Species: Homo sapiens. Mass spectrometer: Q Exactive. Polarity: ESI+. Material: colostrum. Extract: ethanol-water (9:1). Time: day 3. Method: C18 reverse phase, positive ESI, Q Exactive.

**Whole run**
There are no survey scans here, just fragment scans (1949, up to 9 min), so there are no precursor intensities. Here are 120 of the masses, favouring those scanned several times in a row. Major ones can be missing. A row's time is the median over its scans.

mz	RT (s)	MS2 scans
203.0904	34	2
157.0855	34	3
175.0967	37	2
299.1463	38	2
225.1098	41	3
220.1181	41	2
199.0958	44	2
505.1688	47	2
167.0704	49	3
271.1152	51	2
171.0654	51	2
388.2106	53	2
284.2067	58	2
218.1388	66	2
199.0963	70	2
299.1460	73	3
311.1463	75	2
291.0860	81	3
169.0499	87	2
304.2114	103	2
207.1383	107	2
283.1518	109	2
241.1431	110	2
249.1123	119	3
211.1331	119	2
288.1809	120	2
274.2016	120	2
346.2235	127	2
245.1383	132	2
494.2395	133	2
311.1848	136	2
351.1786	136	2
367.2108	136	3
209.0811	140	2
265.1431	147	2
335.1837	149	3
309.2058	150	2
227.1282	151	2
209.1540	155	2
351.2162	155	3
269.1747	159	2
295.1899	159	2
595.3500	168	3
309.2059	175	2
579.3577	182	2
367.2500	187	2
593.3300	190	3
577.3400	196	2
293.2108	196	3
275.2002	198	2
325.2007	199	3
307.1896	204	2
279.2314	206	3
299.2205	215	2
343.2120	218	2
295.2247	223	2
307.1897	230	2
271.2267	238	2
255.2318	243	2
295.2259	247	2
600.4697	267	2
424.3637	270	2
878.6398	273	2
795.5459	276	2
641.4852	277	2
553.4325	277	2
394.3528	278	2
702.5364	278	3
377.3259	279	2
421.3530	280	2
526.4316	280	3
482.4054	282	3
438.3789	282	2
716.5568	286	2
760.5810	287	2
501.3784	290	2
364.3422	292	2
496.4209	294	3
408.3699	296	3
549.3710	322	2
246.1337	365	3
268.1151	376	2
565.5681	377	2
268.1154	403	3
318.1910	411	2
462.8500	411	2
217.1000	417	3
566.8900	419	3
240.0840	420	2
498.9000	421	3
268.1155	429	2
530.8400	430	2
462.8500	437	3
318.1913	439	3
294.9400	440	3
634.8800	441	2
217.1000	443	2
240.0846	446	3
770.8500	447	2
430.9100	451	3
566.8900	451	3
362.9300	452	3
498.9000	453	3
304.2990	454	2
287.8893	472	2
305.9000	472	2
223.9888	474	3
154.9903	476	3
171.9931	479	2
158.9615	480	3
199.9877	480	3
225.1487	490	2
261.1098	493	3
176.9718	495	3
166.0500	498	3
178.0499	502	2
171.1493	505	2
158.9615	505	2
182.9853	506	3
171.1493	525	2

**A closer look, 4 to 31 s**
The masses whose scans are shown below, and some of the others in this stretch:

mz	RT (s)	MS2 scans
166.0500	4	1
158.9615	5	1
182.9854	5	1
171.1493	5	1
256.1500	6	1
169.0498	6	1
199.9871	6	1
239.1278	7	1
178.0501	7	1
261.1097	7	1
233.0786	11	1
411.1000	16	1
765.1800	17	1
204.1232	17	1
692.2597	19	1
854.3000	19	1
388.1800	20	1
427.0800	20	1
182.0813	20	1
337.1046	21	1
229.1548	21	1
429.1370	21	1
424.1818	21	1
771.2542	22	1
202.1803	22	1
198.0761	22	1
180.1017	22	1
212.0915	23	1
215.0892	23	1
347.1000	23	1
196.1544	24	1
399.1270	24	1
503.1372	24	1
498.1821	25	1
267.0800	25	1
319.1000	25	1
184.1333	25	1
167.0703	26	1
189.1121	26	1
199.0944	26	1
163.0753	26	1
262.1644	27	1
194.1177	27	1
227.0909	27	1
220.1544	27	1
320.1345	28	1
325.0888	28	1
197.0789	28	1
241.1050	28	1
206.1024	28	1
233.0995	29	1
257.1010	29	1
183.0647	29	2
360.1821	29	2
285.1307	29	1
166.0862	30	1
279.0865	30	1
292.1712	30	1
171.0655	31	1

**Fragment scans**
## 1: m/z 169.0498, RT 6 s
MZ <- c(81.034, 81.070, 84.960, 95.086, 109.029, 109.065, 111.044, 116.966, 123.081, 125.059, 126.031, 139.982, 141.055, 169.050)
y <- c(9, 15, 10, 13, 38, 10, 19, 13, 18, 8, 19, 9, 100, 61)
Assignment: C8H9O4+; most likely C8H8O4 as [M+H]+. No structure assigned.
Assigned peaks:
m/z 81.034 C5H5O+ loss of C3H4O3
m/z 81.070 C6H9+ loss of C2O4
m/z 109.029 C6H5O2+ loss of C2H4O2
m/z 111.044 C6H7O2+ loss of C2H2O2
m/z 125.059 C7H9O2+ loss of CO2
m/z 126.031 C6H6O3+•
m/z 141.055 C7H9O3+ loss of CO
m/z 169.050 precursor
Possible structures for C8H8O4 [M+H]+ (probability):
(4-methoxy-6-oxocyclohexa-1,3-dien-1-yl) formate, COC1=CC=C(OC=O)C(=O)C1 (6%)
(4-hydroxy-3-methoxyphenyl) formate, COc1cc(OC=O)ccc1O (5%)
(2-hydroxy-4-methoxyphenyl) formate, COc1ccc(OC=O)c(O)c1 (4%)
other (85%)

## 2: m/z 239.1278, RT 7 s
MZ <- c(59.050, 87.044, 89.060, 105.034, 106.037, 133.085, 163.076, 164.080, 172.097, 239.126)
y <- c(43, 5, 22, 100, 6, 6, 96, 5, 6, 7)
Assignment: C13H19O4+; most likely C13H18O4 as [M+H]+. No structure assigned.
Assigned peaks:
m/z 59.050 C3H7O+
m/z 87.044 C4H7O2+
m/z 89.060 C4H9O2+
m/z 105.034 C7H5O+
m/z 163.076 C10H11O2+ loss of C3H8O2
m/z 239.126 precursor
Possible structures for C13H18O4 [M+H]+ (probability):
2-[2-(2-methoxyethoxy)ethoxy]-1-phenylethanone, COCCOCCOCC(=O)c1ccccc1 (14%)
1-(2-hydroxypropoxy)propan-2-yl benzoate, CC(O)COCC(C)OC(=O)c1ccccc1 (9%)
other (77%)

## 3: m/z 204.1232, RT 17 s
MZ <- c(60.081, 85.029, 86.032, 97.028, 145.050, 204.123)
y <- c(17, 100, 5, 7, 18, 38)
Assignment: Acetylcarnitine, C9H18NO4, [M]+, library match (level 2). SMILES C(=O)(O)CC(C[N+](C)(C)C)OC(C)=O In shorthand, CAR 2:0.
Assigned peaks:
m/z 60.081 C3H10N+ protonated trimethylamine
m/z 85.029 C4H5O2+ acylcarnitine marker
m/z 145.050 C6H9O4+ (piece *CC(CC(=O)O)OC(C)=O)
m/z 204.123 precursor

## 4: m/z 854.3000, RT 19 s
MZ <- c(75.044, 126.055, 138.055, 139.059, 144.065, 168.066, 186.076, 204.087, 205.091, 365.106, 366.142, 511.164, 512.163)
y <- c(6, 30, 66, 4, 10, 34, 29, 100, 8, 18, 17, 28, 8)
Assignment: Small ions: 144.065 C6H10NO3+, 75.044 C3H7O2+.

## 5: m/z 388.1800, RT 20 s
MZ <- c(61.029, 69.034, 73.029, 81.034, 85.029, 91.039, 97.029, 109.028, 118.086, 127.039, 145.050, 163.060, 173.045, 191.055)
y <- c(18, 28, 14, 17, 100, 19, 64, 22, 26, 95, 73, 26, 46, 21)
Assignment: The ion is C14H30NO11+.
Assigned peaks:
m/z 61.029 C2H5O2+
m/z 69.034 C4H5O+
m/z 73.029 C3H5O2+
m/z 81.034 C5H5O+
m/z 85.029 C4H5O2+
m/z 91.039 C3H7O3+
m/z 97.029 C5H5O2+
m/z 109.028 C6H5O2+
m/z 127.039 C6H7O3+
m/z 145.050 C6H9O4+
m/z 163.060 C6H11O5+
m/z 173.045 C7H9O5+
m/z 191.055 C7H11O6+

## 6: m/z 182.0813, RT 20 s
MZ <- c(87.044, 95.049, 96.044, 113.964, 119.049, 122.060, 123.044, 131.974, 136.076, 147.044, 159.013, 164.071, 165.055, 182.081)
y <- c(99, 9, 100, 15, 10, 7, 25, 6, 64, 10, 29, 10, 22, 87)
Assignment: The ion is C9H12NO3+.
Assigned peaks:
m/z 87.044 C4H7O2+ loss of C5H5NO
m/z 95.049 C6H7O+ loss of C3H5NO2
m/z 96.044 C5H6NO+ loss of C4H6O2
m/z 119.049 C8H7O+ loss of CH5NO2
m/z 122.060 C7H8NO+ loss of C2H4O2
m/z 123.044 C7H7O2+ loss of C2H5NO
m/z 136.076 C8H10NO+ loss of CH2O2
m/z 147.044 C9H7O2+ loss of H2O + NH3
m/z 164.071 C9H10NO2+ loss of H2O
m/z 165.055 C9H9O3+ loss of NH3
m/z 182.081 precursor

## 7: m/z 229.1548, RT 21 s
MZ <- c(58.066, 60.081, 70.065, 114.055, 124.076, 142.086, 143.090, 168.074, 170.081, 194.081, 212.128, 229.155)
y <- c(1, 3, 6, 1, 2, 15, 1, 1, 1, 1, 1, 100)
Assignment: The ion is C11H21N2O3+.
Assigned peaks:
m/z 58.066 C3H8N+
m/z 60.081 C3H10N+
m/z 70.065 C4H8N+
m/z 114.055 C5H8NO2+
m/z 124.076 C7H10NO+
m/z 142.086 C7H12NO2+ loss of C4H9NO
m/z 170.081 C8H12NO3+ loss of C3H9N
m/z 212.128 C11H18NO3+ loss of NH3
m/z 229.155 precursor

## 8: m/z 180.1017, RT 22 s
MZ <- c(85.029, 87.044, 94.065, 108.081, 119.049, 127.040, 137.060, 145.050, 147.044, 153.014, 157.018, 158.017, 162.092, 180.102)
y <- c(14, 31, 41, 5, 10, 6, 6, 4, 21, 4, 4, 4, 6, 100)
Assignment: The ion is C10H14NO2+.
Assigned peaks:
m/z 85.029 C4H5O2+ loss of C6H9N
m/z 87.044 C4H7O2+ loss of C6H7N
m/z 94.065 C6H8N+ loss of C4H6O2
m/z 108.081 C7H10N+ loss of C3H4O2
m/z 119.049 C8H7O+ loss of C2H7NO
m/z 137.060 C8H9O2+ loss of C2H5N
m/z 162.092 C10H12NO+ loss of H2O
m/z 180.102 precursor

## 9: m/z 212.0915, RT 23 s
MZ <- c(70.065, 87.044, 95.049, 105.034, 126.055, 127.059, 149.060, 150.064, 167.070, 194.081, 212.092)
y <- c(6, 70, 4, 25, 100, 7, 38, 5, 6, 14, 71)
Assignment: The ion is C10H14NO4+.
Assigned peaks:
m/z 70.065 C4H8N+
m/z 87.044 C4H7O2+
m/z 95.049 C6H7O+
m/z 105.034 C7H5O+
m/z 126.055 C6H8NO2+ loss of C4H6O2
m/z 149.060 C9H9O2+ loss of CH5NO2
m/z 167.070 C9H11O3+ loss of CH3NO
m/z 194.081 C10H12NO3+ loss of H2O
m/z 212.092 precursor
Possible structures for C10H13NO4 [M+H]+ (probability):
4-(3-hydroxy-2-methyl-4-oxo-1-pyridinyl)butanoic acid, Cc1c(O)c(=O)ccn1CCCC(=O)O (27%)
other (73%)

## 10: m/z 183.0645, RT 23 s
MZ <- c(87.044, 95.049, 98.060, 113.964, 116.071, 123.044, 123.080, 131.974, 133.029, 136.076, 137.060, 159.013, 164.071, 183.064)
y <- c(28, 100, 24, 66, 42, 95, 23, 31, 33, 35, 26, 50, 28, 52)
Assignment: The ion is C9H11O4+.
Assigned peaks:
m/z 87.044 C4H7O2+ loss of C5H4O2
m/z 95.049 C6H7O+ loss of C3H4O3
m/z 123.044 C7H7O2+ loss of C2H4O2
m/z 133.029 C8H5O2+
m/z 137.060 C8H9O2+ loss of CH2O2
m/z 183.064 precursor

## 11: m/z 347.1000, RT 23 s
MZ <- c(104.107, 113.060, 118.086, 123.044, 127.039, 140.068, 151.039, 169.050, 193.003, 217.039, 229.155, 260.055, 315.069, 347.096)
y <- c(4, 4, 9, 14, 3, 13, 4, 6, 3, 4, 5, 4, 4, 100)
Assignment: Small ions: 118.086 C5H12NO2+, 104.107 C5H14NO+. Possible markers: 104.107 (choline).

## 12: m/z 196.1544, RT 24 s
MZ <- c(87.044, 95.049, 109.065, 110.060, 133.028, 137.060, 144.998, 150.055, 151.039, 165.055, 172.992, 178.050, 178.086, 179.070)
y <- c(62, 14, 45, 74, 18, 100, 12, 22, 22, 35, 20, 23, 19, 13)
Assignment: The ion is C8H22NO4+. This scan alone may not settle the call. Some main peaks are unassigned, so the spectrum may be mixed.

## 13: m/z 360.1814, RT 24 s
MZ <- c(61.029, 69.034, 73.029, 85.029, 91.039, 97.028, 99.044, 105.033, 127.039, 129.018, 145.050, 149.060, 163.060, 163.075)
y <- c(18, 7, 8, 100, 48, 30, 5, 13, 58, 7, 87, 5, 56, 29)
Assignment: [M+NH4]+ of C20H22O5; a weak lead is Di(propylene glycol) dibenzoate, CC(COCC(C)OC(=O)c1ccccc1)OC(=O)c1ccccc1 or something close to it. Likely class: Benzene and substituted derivatives. This scan alone may not settle the call.
Assigned peaks:
m/z 61.029 C2H5O2+
m/z 69.034 C4H5O+
m/z 73.029 C3H5O2+
m/z 85.029 C4H5O2+
m/z 91.039 C3H7O3+
m/z 97.028 C5H5O2+
m/z 99.044 C5H7O2+
m/z 105.033 C7H5O+
m/z 127.039 C6H7O3+
m/z 129.018 C5H5O4+
m/z 145.050 C6H9O4+
m/z 149.060 C9H9O2+
m/z 163.060 C6H11O5+
m/z 163.075 C10H11O2+
Possible structures for C20H22O5 [M+NH4]+ (probability):
Di(propylene glycol) dibenzoate, CC(COCC(C)OC(=O)c1ccccc1)OC(=O)c1ccccc1 (26%)
2-(2-benzoyloxypropoxy)propyl benzoate, CC(COC(=O)c1ccccc1)OCC(C)OC(=O)c1ccccc1 (13%)
2-(1-benzoyloxypropan-2-yloxy)propyl benzoate, CC(COC(=O)c1ccccc1)OC(C)COC(=O)c1ccccc1 (7%)
3-(3-benzoyloxypropoxy)propyl benzoate, O=C(OCCCOCCCOC(=O)c1ccccc1)c1ccccc1 (4%)
other (50%)

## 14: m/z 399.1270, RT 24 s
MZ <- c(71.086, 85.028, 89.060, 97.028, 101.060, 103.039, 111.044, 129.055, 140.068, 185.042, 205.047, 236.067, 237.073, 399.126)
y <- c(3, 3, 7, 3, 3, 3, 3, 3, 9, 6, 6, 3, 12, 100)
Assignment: C16H24NaO10+; most likely C16H24O10 as [M+Na]+. No structure assigned.
Assigned peaks:
m/z 71.086 C5H11+
m/z 85.028 C4H5O2+
m/z 89.060 C4H9O2+
m/z 97.028 C5H5O2+
m/z 101.060 C5H9O2+
m/z 103.039 C4H7O3+
m/z 111.044 C6H7O2+
m/z 129.055 C6H9O3+
m/z 185.042 C6H10NaO5+
m/z 205.047 C9H10NaO4+
m/z 236.067 C10H13NaO5+•
m/z 237.073 C10H14NaO5+
m/z 399.126 precursor

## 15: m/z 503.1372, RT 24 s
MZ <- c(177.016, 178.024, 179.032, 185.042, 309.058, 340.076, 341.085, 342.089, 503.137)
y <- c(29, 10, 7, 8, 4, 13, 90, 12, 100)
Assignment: C19H28NaO14+; most likely C19H28O14 as [M+Na]+. No structure assigned.
Assigned peaks:
m/z 177.016 C7H6NaO4+
m/z 178.024 C7H7NaO4+•
m/z 179.032 C7H8NaO4+
m/z 185.042 C6H10NaO5+
m/z 309.058 C12H14NaO8+
m/z 340.076 C13H17NaO9+•
m/z 341.085 C13H18NaO9+
m/z 503.137 precursor
Possible structures for C19H28O14 [M+Na]+ (probability):
COc1cc(O)cc(OC2OC(CO)C(O)C(O)C2O)c1OC1OC(CO)C(O)C(O)C1O (in silico) (11%)
COc1c(OC2OC(CO)C(O)C(O)C2O)ccc(OC2OC(CO)C(O)C(O)C2O)c1O (in silico) (4%)
COc1cc(OC2OC(CO)C(O)C(O)C2O)cc(O)c1OC1OC(CO)C(O)C(O)C1O (in silico) (4%)
other (81%)

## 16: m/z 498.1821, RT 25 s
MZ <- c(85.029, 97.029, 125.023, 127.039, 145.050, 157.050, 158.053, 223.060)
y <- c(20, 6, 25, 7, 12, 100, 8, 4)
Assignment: Elutes with scan 15, and the two masses fit one molecule, C19H28O14, as [M+Na]+ there and [M+NH4]+ here. That would make the ion C19H32NO14+.
Assigned peaks:
m/z 85.029 C4H5O2+
m/z 97.029 C5H5O2+
m/z 127.039 C6H7O3+
m/z 145.050 C6H9O4+
m/z 157.050 C7H9O4+
m/z 223.060 C11H11O5+

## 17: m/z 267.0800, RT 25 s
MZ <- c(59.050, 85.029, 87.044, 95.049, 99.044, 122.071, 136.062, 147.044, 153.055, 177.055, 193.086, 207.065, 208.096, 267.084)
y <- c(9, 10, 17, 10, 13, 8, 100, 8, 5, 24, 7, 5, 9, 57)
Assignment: Small ions: 87.044 C4H7O2+, 85.029 C4H5O2+, 59.050 C3H7O+.

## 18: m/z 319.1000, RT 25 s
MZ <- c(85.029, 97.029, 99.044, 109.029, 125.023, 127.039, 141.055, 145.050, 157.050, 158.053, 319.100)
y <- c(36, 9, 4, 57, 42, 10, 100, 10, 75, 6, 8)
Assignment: Tentative composition C11H20NaO9+. This scan alone may not settle the call.
Assigned peaks:
m/z 85.029 C4H5O2+
m/z 97.029 C5H5O2+
m/z 99.044 C5H7O2+
m/z 109.029 C6H5O2+
m/z 125.023 C6H5O3+
m/z 127.039 C6H7O3+
m/z 141.055 C7H9O3+
m/z 145.050 C6H9O4+
m/z 157.050 C7H9O4+
m/z 319.100 precursor

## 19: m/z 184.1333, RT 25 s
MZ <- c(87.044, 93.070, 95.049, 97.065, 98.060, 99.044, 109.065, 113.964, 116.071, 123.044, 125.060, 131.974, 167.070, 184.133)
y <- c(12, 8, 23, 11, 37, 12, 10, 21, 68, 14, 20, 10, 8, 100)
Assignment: C10H18NO2+; most likely C10H17NO2 as [M+H]+. No structure assigned.
Assigned peaks:
m/z 87.044 C4H7O2+ loss of C6H11N
m/z 93.070 C7H9+ loss of C3H9NO2
m/z 95.049 C6H7O+ loss of C4H11NO
m/z 97.065 C6H9O+ loss of C4H9NO
m/z 98.060 C5H8NO+ loss of C5H10O
m/z 99.044 C5H7O2+ loss of C5H11N
m/z 109.065 C7H9O+ loss of C3H9NO
m/z 116.071 C5H10NO2+ loss of C5H8
m/z 125.060 C7H9O2+ loss of C3H9N
m/z 184.133 precursor

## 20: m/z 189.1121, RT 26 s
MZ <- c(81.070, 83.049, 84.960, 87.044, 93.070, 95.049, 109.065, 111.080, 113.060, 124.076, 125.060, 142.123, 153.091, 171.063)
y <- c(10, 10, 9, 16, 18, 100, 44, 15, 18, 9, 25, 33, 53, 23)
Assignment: C9H17O4+; most likely C9H16O4 as [M+H]+. No structure assigned.
Assigned peaks:
m/z 81.070 C6H9+
m/z 83.049 C5H7O+
m/z 87.044 C4H7O2+
m/z 93.070 C7H9+
m/z 95.049 C6H7O+
m/z 109.065 C7H9O+
m/z 111.080 C7H11O+ loss of C2H6O3
m/z 113.060 C6H9O2+ loss of C3H8O2
m/z 125.060 C7H9O2+
m/z 153.091 C9H13O2+ loss of 2 H2O

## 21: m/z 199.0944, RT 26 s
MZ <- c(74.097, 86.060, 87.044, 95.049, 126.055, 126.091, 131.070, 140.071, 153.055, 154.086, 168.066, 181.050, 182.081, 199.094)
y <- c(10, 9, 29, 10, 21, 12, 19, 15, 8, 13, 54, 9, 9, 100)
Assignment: Tentative composition C8H16NaO4+. This scan alone may not settle the call.

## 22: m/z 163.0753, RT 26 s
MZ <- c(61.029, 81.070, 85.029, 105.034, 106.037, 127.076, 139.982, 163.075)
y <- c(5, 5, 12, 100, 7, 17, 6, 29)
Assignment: The ion is C10H11O2+.
Assigned peaks:
m/z 61.029 C2H5O2+
m/z 81.070 C6H9+ loss of C4H2O2
m/z 85.029 C4H5O2+ loss of C6H6
m/z 105.034 C7H5O+ loss of C3H6O
m/z 163.075 precursor
Possible structures (probability):
Benzoylacetone, CC(=O)CC(=O)c1ccccc1 as [M+H]+ (26%)
3-hydroxypropyl benzoate, O=C(OCCCO)c1ccccc1 as [M+H-H2O]+ (6%)
Allyl benzoate, C=CCOC(=O)c1ccccc1 as [M+H]+ (6%)
CC(C)C(=O)c1ccc(O)c(O)c1 as [M+H-H2O]+ (4%)
other (58%)

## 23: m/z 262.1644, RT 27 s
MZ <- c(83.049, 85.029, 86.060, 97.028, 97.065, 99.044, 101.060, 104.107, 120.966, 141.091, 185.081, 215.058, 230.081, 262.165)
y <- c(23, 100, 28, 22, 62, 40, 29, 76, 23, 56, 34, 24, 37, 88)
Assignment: acylcarnitine; CAR 5:0;O; C12H23NO5; [M+H]+.
Assigned peaks:
m/z 83.049 C5H7O+
m/z 85.029 C4H5O2+
m/z 86.060 C4H8NO+
m/z 97.028 C5H5O2+
m/z 97.065 C6H9O+
m/z 99.044 C5H7O2+
m/z 101.060 C5H9O2+
m/z 104.107 C5H14NO+
m/z 141.091 C8H13O2+
m/z 185.081 C9H13O4+
m/z 262.165 precursor

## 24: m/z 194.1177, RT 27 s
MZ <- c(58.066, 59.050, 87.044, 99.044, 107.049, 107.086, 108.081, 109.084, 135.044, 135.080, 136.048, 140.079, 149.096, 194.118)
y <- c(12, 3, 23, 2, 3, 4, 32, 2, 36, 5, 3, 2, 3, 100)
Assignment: The ion is C11H16NO2+.
Assigned peaks:
m/z 58.066 C3H8N+
m/z 59.050 C3H7O+
m/z 87.044 C4H7O2+
m/z 99.044 C5H7O2+ loss of C6H9N
m/z 107.049 C7H7O+ loss of C4H9NO
m/z 107.086 C8H11+ loss of C3H5NO2
m/z 108.081 C7H10N+ loss of C4H6O2
m/z 135.044 C8H7O2+ loss of C3H9N
m/z 194.118 precursor

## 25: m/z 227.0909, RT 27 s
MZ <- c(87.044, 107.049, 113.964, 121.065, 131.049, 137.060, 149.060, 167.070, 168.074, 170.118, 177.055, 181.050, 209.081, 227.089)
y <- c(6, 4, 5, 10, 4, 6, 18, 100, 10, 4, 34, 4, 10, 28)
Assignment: C11H15O5+; most likely C11H14O5 as [M+H]+. No structure assigned.
Assigned peaks:
m/z 87.044 C4H7O2+
m/z 107.049 C7H7O+
m/z 121.065 C8H9O+
m/z 131.049 C9H7O+
m/z 137.060 C8H9O2+ loss of C3H6O3
m/z 149.060 C9H9O2+ loss of C2H6O3
m/z 167.070 C9H11O3+ loss of C2H4O2
m/z 177.055 C10H9O3+
m/z 181.050 C9H9O4+ loss of C2H6O
m/z 209.081 C11H13O4+ loss of H2O
m/z 227.089 precursor

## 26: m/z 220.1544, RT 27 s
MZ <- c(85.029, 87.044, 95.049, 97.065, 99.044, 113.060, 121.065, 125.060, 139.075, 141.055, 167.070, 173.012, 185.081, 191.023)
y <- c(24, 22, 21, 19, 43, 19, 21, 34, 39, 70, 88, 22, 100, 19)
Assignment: The ion is C10H22NO4+. This scan alone may not settle the call.

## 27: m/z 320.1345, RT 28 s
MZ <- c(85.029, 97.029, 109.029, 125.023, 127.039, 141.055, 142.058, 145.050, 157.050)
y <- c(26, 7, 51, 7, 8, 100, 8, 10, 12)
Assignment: C13H22NO8+; most likely C13H18O8 as [M+NH4]+. No structure assigned.
Assigned peaks:
m/z 85.029 C4H5O2+
m/z 97.029 C5H5O2+
m/z 109.029 C6H5O2+
m/z 125.023 C6H5O3+
m/z 127.039 C6H7O3+
m/z 141.055 C7H9O3+
m/z 145.050 C6H9O4+
m/z 157.050 C7H9O4+
Possible structures for C13H18O8 [M+NH4]+ (probability):
Methoxybenzenediol + O-Hex, COc1cc(O)ccc1OC1OC(CO)C(O)C(O)C1O (26%)
COc1cc(O)cc(OC2OC(CO)C(O)C(O)C2O)c1 (13%)
Tachioside, COc1cc(OC2OC(CO)C(O)C(O)C2O)ccc1O (12%)
COc1ccc(O)c(OC2OC(CO)C(O)C(O)C2O)c1 (7%)
COc1c(O)cccc1OC1OC(CO)C(O)C(O)C1O (6%)
other (36%)

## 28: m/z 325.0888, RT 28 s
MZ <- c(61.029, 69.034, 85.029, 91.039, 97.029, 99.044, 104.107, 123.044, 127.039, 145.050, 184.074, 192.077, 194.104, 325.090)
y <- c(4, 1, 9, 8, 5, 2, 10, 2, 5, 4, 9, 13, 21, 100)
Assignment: Elutes with scan 27, and together they fit one molecule, C13H18O8, as [M+NH4]+ there and [M+Na]+ here. From this scan alone: Small ions: 104.107 C5H14NO+, 91.039 C3H7O3+, 85.029 C4H5O2+, 61.029 C2H5O2+. Possible markers: 104.107 (choline).

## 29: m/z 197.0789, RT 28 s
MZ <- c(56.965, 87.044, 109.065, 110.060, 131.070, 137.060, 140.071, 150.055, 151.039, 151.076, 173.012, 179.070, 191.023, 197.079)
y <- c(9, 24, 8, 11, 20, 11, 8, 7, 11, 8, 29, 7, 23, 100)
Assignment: Tentative composition C8H14NaO4+. This scan alone may not settle the call.

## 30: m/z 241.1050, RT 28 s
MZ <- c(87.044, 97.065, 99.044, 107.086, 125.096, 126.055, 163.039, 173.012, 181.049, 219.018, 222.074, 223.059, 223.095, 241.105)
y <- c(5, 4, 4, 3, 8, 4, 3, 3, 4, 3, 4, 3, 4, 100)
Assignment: Tentative composition C10H18NaO5+. This ion alone may not settle the call.
Assigned peaks:
m/z 87.044 C4H7O2+
m/z 97.065 C6H9O+
m/z 99.044 C5H7O2+
m/z 107.086 C8H11+
m/z 223.095 C10H16NaO4+ loss of H2O
m/z 241.105 precursor

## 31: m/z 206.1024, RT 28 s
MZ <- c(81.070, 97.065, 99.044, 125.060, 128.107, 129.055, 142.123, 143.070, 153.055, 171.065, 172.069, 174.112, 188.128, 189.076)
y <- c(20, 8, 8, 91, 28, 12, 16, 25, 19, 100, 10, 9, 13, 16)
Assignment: The ion is C8H16NO5+.
Assigned peaks:
m/z 81.070 C6H9+
m/z 97.065 C6H9O+
m/z 99.044 C5H7O2+
m/z 125.060 C7H9O2+
m/z 129.055 C6H9O3+ loss of C2H7NO2
m/z 143.070 C7H11O3+ loss of CH5NO2
m/z 153.055 C8H9O3+ loss of 2 H2O + NH3
m/z 171.065 C8H11O4+ loss of H2O + NH3
m/z 189.076 C8H13O5+ loss of NH3

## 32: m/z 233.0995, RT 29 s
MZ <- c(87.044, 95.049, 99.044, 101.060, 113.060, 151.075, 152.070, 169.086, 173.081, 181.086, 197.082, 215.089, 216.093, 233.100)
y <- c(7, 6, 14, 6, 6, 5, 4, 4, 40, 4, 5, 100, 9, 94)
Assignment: Tentative composition C8H18NaO6+.
Assigned peaks:
m/z 87.044 C4H7O2+
m/z 95.049 C6H7O+
m/z 99.044 C5H7O2+
m/z 101.060 C5H9O2+
m/z 113.060 C6H9O2+
m/z 173.081 C8H13O4+
m/z 215.089 C8H16NaO5+ loss of H2O
m/z 233.100 precursor

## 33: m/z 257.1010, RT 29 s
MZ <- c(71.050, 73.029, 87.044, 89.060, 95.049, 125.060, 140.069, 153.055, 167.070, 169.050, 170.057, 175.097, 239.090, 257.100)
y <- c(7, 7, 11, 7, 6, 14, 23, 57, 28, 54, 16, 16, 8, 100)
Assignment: Neutral losses: H2O to 239.090, C5H8O4 to 125.060, C6H10O5 to 95.049. Small ions: 89.060 C4H9O2+, 87.044 C4H7O2+, 73.029 C3H5O2+.

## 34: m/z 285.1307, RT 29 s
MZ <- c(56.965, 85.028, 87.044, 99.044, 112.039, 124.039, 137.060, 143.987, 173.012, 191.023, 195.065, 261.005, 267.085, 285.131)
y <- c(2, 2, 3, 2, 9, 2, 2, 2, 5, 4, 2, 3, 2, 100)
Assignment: Small ions: 112.039 C5H6NO2+, 87.044 C4H7O2+, 85.028 C4H5O2+.

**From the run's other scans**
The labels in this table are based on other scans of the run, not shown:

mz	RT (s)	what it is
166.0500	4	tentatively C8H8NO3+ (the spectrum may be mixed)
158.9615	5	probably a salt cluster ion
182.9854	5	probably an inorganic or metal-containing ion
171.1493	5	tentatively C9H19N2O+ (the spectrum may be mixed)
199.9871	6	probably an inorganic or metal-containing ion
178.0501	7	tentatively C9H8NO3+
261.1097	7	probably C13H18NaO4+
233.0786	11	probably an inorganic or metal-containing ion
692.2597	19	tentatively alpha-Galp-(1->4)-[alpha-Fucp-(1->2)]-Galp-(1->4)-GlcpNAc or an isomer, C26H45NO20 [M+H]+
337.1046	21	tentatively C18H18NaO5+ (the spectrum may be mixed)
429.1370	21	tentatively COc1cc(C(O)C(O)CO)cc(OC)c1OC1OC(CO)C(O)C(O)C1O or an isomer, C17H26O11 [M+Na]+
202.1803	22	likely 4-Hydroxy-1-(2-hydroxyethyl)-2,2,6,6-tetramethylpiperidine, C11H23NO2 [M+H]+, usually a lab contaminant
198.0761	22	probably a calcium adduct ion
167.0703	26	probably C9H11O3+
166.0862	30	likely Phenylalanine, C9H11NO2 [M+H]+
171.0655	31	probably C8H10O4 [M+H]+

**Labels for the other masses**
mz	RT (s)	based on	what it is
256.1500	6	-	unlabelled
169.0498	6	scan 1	probably C8H8O4 [M+H]+
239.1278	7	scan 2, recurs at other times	probably C13H18O4 [M+H]+ (perhaps background, or a peak's tail)
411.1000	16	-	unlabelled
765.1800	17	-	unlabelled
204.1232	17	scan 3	putatively Acetylcarnitine, C9H18NO4 [M]+
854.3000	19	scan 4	unlabelled
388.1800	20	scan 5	C14H30NO11+
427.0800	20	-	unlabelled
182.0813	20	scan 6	C9H12NO3+
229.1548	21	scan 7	C11H21N2O3+
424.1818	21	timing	probably [M+NH4]+ of the molecule that gives 429.1370 (C17H26O11)
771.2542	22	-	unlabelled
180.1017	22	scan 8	C10H14NO2+
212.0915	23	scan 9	C10H14NO4+
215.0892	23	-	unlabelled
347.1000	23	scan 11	unlabelled
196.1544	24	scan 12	probably C8H22NO4+ (the spectrum may be mixed)
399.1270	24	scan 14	probably C16H24O10 [M+Na]+
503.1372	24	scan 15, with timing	probably [M+Na]+ of the molecule that gives 498.1821 (C19H28O14)
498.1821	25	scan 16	probably C19H28O14 [M+NH4]+
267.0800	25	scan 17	unlabelled
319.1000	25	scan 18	tentatively C11H20NaO9+
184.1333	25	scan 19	probably C10H17NO2 [M+H]+
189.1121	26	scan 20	probably C9H16O4 [M+H]+
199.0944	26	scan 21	tentatively C8H16NaO4+
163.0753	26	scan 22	C10H11O2+
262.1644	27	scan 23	CAR 5:0;O, C12H23NO5 [M+H]+
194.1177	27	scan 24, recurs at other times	C11H16NO2+ (perhaps background, or a peak's tail)
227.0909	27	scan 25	probably C11H14O5 [M+H]+
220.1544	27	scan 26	probably C10H22NO4+
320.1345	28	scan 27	probably C13H18O8 [M+NH4]+
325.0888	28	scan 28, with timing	probably [M+Na]+ of the molecule that gives 320.1345 (C13H18O8)
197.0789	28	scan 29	tentatively C8H14NaO4+
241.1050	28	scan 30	tentatively C10H18NaO5+
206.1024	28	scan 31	C8H16NO5+
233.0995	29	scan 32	tentatively C8H18NaO6+
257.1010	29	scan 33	unlabelled
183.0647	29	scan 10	C9H11O4+
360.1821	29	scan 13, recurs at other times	tentatively Di(propylene glycol) dibenzoate or an isomer, C20H22O5 [M+NH4]+, usually a lab contaminant (perhaps background, or a peak's tail)
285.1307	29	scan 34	unlabelled
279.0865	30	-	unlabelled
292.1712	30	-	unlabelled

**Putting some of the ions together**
- At 21 s, 2 masses probably come from one molecule, tentatively COc1cc(C(O)C(O)CO)cc(OC)c1OC1OC(CO)C(O)C(O)C1O or an isomer (C17H26O11): 429.1370 [M+Na]+ and 424.1818 [M+NH4]+.
- At 25 s, 2 masses probably come from one molecule, C19H28O14: 498.1821 [M+NH4]+ and 503.1372 [M+Na]+.
- At 28 s, 2 masses probably come from one molecule, C13H18O8: 320.1345 [M+NH4]+ and 325.0888 [M+Na]+.